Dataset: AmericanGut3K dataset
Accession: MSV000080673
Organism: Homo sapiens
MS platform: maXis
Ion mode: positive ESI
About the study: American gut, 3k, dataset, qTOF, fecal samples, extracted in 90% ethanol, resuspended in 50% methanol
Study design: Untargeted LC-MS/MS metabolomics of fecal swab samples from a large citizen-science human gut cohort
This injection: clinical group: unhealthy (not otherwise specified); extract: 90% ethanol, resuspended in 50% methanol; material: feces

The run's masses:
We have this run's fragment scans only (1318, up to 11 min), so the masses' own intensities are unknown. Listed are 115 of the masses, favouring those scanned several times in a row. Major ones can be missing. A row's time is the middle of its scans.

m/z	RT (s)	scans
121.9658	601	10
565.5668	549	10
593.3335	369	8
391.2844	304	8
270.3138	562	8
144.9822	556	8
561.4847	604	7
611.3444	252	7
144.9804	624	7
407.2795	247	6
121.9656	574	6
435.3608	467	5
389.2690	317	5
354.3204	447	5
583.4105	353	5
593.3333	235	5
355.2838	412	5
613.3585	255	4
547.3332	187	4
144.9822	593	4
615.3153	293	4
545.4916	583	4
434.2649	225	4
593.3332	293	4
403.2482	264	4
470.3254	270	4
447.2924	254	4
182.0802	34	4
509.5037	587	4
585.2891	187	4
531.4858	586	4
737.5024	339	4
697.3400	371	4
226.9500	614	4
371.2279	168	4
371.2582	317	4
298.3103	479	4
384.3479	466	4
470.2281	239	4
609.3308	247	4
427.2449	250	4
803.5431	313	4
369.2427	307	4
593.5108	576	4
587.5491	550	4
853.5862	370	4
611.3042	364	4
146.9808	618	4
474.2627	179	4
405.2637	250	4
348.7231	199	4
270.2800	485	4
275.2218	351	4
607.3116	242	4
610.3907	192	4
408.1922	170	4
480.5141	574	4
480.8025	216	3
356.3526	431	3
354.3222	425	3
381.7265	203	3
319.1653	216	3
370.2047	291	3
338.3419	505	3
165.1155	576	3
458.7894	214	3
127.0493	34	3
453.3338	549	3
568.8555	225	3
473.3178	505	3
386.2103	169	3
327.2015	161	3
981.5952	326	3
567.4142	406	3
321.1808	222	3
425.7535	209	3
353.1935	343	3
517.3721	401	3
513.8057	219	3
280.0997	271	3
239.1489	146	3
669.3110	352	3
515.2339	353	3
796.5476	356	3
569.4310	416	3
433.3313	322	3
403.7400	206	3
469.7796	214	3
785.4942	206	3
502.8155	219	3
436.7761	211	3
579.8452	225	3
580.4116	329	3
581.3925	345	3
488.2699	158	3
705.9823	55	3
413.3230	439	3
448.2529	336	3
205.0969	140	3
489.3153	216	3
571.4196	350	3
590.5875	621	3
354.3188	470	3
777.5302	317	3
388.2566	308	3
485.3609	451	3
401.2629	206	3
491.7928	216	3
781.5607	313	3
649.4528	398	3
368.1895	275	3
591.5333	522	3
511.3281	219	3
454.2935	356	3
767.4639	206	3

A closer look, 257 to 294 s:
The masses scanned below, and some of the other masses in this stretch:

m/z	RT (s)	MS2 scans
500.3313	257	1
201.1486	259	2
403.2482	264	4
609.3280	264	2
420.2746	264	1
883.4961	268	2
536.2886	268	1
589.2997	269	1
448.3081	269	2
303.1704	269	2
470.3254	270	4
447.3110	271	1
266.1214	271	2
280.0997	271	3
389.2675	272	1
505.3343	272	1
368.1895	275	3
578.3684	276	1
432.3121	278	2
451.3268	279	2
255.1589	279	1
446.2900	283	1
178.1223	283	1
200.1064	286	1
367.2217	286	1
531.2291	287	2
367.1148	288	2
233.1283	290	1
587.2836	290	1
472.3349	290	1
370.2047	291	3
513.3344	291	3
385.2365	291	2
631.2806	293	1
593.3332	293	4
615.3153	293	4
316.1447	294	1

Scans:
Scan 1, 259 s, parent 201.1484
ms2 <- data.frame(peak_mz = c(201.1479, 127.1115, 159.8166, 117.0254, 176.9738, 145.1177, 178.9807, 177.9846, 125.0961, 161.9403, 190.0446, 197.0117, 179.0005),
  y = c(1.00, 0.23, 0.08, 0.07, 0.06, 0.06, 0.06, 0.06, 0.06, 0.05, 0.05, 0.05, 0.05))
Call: Tentative composition C11H21O3+.

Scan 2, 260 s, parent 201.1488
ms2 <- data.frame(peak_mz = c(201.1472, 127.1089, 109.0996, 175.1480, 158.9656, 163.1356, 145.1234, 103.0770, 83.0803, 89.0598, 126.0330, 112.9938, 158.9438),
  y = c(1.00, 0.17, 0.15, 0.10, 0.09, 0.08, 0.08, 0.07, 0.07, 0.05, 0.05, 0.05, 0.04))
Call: Tentative composition C11H21O3+.

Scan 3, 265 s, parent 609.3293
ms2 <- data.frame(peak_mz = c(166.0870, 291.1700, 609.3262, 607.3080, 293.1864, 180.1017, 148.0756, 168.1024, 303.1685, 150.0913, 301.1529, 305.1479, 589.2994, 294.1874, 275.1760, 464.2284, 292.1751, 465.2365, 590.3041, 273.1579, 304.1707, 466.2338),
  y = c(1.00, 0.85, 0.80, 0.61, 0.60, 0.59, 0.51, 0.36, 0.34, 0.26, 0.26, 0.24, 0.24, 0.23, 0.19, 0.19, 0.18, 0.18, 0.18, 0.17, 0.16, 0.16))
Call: Ion C33H45N4O7+, likely [M+H]+ of C33H44N4O7; structure open. Confidence 0.90. Likely class: Tetrapyrroles and derivatives. A better scan would help confirm this.
Assigned peaks:
- m/z 609.3262 precursor
- m/z 465.2365 C27H33N2O5+
- m/z 305.1479 C16H21N2O4+
- m/z 303.1685 C17H23N2O3+
- m/z 301.1529 C17H21N2O3+
- m/z 293.1864 C16H25N2O3+
- m/z 291.1700 C16H23N2O3+
- m/z 275.1760 C16H23N2O2+
- m/z 273.1579 C16H21N2O2+
- m/z 180.1017 C10H14NO2+
- m/z 168.1024 C9H14NO2+
- m/z 166.0870 C9H12NO2+
- m/z 150.0913 C9H12NO+
- m/z 148.0756 C9H10NO+

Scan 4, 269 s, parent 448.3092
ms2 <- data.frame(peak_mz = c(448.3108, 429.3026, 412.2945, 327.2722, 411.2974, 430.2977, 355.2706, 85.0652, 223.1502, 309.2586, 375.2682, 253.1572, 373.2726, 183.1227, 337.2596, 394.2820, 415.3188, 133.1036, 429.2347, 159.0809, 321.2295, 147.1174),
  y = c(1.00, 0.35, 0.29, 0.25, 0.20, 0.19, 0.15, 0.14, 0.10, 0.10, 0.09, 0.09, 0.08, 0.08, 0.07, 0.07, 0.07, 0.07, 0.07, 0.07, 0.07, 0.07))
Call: Precursor loses H2O to 430.2977. Low-mass fragments fit 147.1174 C11H15+, 85.0652 C5H9O+.

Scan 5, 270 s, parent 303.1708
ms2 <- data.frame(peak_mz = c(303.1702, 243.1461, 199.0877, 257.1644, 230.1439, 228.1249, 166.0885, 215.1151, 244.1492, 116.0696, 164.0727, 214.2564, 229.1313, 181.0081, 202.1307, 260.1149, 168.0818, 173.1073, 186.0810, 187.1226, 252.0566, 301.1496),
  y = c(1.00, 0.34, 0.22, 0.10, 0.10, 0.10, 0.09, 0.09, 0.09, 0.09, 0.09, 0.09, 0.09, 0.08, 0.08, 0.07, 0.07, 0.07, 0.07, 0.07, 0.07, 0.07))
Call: Tentative composition C17H23N2O3+. A better scan would help confirm this.

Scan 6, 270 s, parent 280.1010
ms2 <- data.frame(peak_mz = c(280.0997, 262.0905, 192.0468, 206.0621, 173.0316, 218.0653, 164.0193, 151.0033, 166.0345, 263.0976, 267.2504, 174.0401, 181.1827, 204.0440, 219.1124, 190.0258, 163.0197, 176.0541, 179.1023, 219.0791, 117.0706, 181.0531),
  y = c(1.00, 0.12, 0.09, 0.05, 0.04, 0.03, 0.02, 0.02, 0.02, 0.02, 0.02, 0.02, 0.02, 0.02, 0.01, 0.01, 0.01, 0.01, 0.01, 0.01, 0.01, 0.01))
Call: Ion C14H18NO3S+, likely [M+H]+ of C14H17NO3S; structure open. A better scan would help confirm this. Confidence 0.71.
Assigned peaks:
- m/z 280.0997 precursor
- m/z 263.0976 C14H17NO2S+•
- m/z 262.0905 C14H16NO2S+
- m/z 206.0621 C11H12NOS+
- m/z 192.0468 C10H10NOS+
- m/z 117.0706 C9H9+

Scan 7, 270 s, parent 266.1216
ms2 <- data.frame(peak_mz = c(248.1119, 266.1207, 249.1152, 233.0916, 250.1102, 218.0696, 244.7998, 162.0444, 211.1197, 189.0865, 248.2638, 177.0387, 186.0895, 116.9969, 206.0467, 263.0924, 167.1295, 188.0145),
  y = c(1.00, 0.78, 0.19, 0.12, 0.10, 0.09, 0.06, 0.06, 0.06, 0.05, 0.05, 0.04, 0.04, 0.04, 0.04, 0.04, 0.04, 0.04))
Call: Ranked ion formulas (unconfirmed): C10H20NO7+ 0.22.

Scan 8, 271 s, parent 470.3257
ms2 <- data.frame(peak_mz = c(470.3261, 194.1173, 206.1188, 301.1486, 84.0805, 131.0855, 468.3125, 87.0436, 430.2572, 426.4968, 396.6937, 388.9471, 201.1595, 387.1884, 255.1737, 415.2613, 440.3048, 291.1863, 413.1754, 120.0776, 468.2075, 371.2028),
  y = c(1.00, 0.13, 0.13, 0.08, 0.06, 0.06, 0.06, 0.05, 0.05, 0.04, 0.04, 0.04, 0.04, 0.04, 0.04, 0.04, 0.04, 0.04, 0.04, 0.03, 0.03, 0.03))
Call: Low-mass fragments fit 131.0855 C10H11+, 87.0436 C4H7O2+, 84.0805 C5H10N+. Often a marker: 84.0805 (lysine or pipecolate immonium); isomers are possible.

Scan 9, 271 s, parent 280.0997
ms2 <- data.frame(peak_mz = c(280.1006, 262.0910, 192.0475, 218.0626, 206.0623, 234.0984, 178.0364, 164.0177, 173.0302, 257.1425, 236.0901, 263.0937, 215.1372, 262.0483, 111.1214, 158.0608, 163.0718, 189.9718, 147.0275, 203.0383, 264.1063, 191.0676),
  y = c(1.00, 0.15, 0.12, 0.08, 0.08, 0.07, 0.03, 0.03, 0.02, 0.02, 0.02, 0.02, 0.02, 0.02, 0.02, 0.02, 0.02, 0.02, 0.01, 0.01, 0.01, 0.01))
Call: Tentative composition C14H18NO3S+. A better scan would help confirm this.

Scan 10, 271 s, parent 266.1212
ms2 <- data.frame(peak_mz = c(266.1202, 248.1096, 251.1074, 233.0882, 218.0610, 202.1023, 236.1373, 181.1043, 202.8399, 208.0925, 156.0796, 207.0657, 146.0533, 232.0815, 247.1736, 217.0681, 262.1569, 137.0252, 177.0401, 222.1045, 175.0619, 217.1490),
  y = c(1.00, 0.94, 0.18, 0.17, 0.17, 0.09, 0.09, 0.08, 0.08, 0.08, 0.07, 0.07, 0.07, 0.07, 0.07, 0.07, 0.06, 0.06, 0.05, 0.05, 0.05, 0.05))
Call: Tentative composition C14H20NO2S+. Confidence 0.61.
Assigned peaks:
- m/z 266.1202 precursor
- m/z 248.1096 C14H18NOS+
- m/z 217.0681 C13H13OS+
- m/z 181.1043 C11H17S+
- m/z 156.0796 C11H10N+

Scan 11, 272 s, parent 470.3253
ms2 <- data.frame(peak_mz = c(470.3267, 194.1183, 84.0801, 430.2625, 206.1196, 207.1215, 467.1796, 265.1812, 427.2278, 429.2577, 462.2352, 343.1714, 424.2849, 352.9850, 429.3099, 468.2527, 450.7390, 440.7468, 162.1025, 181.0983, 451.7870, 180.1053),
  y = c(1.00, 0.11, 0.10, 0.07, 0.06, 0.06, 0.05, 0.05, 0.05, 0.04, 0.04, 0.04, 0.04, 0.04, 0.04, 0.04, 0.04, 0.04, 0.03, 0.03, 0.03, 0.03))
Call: Low-mass fragments fit 84.0801 C5H10N+. Often a marker: 84.0801 (lysine or pipecolate immonium); isomers are possible.

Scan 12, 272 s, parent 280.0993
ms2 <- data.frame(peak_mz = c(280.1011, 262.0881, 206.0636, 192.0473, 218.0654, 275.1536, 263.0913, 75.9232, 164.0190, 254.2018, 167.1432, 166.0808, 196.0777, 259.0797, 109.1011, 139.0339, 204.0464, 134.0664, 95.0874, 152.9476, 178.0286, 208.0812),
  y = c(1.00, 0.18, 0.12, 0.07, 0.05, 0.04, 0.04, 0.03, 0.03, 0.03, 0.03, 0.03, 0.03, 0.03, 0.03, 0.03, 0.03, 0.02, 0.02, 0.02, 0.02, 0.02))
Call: Tentative composition C14H18NO3S+. Confidence 0.57.
Possible structures for C14H17NO3S [M+H]+ (probability):
- 0.14 5-(6-ethoxy-1,3-benzothiazol-2-yl)pentanoic acid, CCOc1ccc2nc(CCCCC(=O)O)sc2c1
- 0.86 not listed
Assigned peaks:
- m/z 280.1011 precursor
- m/z 262.0881 C14H16NO2S+
- m/z 206.0636 C11H12NOS+
- m/z 204.0464 C11H10NOS+
- m/z 196.0777 C10H14NOS+
- m/z 192.0473 C10H10NOS+
- m/z 166.0808 C10H14S+•
- m/z 109.1011 C8H13+

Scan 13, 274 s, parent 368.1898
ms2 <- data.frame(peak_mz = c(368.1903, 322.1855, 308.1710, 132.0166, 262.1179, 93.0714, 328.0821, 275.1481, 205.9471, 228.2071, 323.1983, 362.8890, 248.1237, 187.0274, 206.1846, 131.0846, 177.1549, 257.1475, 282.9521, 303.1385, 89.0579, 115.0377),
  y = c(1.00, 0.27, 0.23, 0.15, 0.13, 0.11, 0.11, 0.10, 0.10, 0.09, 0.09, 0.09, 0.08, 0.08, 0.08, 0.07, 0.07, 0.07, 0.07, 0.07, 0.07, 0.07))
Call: Tentative composition C19H30NO4S+. A better scan would help confirm this.

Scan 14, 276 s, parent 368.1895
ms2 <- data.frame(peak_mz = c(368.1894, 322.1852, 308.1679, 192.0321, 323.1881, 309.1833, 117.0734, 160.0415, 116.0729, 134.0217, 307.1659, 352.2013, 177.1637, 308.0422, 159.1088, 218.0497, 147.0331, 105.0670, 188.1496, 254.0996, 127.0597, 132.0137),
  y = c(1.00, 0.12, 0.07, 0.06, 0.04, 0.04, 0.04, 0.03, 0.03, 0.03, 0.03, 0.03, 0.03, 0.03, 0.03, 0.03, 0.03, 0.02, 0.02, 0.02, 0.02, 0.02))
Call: Tentative composition C19H30NO4S+. A better scan would help confirm this.

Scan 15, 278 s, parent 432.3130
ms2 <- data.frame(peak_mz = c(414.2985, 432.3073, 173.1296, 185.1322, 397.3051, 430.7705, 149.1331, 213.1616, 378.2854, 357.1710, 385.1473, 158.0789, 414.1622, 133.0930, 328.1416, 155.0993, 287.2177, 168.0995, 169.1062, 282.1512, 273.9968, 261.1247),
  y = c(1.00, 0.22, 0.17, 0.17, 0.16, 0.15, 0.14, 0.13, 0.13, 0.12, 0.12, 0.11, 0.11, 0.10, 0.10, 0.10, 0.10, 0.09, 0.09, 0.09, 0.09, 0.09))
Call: Tentative composition C26H42NO4+.

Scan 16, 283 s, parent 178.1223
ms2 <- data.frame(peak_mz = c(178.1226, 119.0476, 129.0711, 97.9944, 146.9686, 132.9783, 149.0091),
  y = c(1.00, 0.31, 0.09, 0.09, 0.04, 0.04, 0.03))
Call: Ion formula C11H16NO+; adduct and structure open. A better scan would help confirm this.

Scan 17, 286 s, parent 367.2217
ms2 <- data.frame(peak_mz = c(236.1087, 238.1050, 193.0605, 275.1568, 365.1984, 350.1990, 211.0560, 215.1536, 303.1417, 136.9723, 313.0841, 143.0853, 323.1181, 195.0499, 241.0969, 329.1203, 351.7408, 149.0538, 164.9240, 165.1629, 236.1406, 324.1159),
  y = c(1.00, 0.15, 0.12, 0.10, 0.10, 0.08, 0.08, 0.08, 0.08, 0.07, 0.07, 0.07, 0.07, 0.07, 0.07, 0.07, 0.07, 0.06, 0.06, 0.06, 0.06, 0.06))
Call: Low-mass fragments fit 165.1629 C12H21+, 143.0853 C11H11+.

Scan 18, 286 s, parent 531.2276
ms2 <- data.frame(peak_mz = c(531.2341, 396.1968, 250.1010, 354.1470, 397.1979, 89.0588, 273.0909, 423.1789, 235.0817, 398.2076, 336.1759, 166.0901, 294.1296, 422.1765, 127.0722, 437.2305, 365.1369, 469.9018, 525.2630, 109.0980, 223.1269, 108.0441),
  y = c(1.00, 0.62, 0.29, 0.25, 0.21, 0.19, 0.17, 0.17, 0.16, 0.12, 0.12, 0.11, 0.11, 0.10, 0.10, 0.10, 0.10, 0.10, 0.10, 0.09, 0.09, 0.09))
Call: Low-mass fragments fit 89.0588 C4H9O2+. Often a marker: 89.0588 (polyethylene glycol unit); isomers are possible.

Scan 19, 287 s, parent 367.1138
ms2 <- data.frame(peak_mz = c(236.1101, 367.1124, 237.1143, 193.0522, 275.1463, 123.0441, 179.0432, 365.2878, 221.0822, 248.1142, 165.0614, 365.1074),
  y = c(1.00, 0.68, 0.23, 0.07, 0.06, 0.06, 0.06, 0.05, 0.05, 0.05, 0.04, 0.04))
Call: Low-mass fragments fit 123.0441 C7H7O2+. Ranked ion formulas (unconfirmed): C17H23N2O3S2+ 0.17.

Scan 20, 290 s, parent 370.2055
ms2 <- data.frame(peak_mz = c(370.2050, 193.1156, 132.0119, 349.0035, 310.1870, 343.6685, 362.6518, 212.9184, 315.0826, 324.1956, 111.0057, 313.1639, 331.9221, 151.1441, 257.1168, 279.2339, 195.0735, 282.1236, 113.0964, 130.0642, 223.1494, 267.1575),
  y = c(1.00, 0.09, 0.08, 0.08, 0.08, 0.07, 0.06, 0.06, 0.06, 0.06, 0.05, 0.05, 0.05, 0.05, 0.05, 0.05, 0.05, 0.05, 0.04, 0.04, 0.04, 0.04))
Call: Tentative composition C19H32NO4S+. A better scan would help confirm this.

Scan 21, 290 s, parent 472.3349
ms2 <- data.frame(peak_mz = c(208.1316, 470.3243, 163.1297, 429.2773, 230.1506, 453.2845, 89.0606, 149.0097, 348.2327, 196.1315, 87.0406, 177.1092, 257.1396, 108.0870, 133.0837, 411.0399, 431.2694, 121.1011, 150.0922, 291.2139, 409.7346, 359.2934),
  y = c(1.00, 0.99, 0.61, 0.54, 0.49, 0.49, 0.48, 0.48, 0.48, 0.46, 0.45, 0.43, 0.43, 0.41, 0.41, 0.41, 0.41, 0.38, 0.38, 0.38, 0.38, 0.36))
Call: Low-mass fragments fit 121.1011 C9H13+, 89.0606 C4H9O2+. Often a marker: 89.0606 (polyethylene glycol unit); isomers are possible.

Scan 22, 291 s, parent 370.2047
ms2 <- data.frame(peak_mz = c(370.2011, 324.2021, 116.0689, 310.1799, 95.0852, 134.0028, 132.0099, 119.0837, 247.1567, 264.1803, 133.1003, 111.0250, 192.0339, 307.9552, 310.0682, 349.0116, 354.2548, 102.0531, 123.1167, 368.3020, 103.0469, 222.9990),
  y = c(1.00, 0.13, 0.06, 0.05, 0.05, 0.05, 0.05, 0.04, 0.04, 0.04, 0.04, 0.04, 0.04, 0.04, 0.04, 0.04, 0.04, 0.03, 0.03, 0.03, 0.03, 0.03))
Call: Tentative composition C19H32NO4S+. A better scan would help confirm this.

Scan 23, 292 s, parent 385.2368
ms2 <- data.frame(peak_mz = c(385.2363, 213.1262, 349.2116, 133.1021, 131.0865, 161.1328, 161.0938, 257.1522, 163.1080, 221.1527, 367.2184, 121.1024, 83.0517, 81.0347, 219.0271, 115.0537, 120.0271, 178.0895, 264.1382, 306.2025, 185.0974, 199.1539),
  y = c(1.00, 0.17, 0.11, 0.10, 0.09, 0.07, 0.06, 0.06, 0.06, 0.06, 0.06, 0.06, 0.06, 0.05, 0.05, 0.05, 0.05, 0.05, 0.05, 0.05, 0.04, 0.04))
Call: Ion formula C24H33O4+; adduct and structure open. A better scan would help confirm this.

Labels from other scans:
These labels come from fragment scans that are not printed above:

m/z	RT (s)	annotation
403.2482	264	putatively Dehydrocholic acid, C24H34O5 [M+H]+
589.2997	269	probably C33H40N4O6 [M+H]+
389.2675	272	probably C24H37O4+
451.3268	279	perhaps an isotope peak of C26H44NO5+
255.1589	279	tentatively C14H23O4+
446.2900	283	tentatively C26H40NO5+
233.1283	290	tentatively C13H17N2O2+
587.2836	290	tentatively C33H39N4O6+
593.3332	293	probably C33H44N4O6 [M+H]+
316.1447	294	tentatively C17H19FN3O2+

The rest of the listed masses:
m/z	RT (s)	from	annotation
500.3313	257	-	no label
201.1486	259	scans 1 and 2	tentatively C11H21O3+
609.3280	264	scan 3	probably C33H44N4O7 [M+H]+
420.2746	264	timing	probably [M+NH4]+ of the molecule that gives 403.2482 (putatively Dehydrocholic acid)
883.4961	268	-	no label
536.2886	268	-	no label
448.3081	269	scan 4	no label
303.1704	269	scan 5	tentatively C17H23N2O3+
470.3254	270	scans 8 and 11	no label
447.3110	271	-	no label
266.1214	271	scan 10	tentatively C14H20NO2S+
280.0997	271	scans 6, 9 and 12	probably C14H17NO3S [M+H]+
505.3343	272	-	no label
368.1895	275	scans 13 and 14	tentatively C19H30NO4S+
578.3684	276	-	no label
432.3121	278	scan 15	tentatively C26H42NO4+
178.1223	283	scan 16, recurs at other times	probably C11H16NO+ (perhaps background, or a peak's tail)
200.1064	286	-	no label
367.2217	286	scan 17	no label
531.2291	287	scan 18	no label
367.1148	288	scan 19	no label
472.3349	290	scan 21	no label
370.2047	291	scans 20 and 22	tentatively C19H32NO4S+
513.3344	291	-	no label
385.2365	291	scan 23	probably C24H33O4+
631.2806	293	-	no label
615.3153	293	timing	probably [M+Na]+ of the molecule that gives 593.3332 (C33H44N4O6)

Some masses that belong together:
- At 264 s, 2 masses probably come from one molecule, putatively Dehydrocholic acid (C24H34O5): 403.2482 [M+H]+ and 420.2746 [M+NH4]+.
- At 293 s, 2 masses probably come from one molecule, C33H44N4O6: 593.3332 [M+H]+ and 615.3153 [M+Na]+.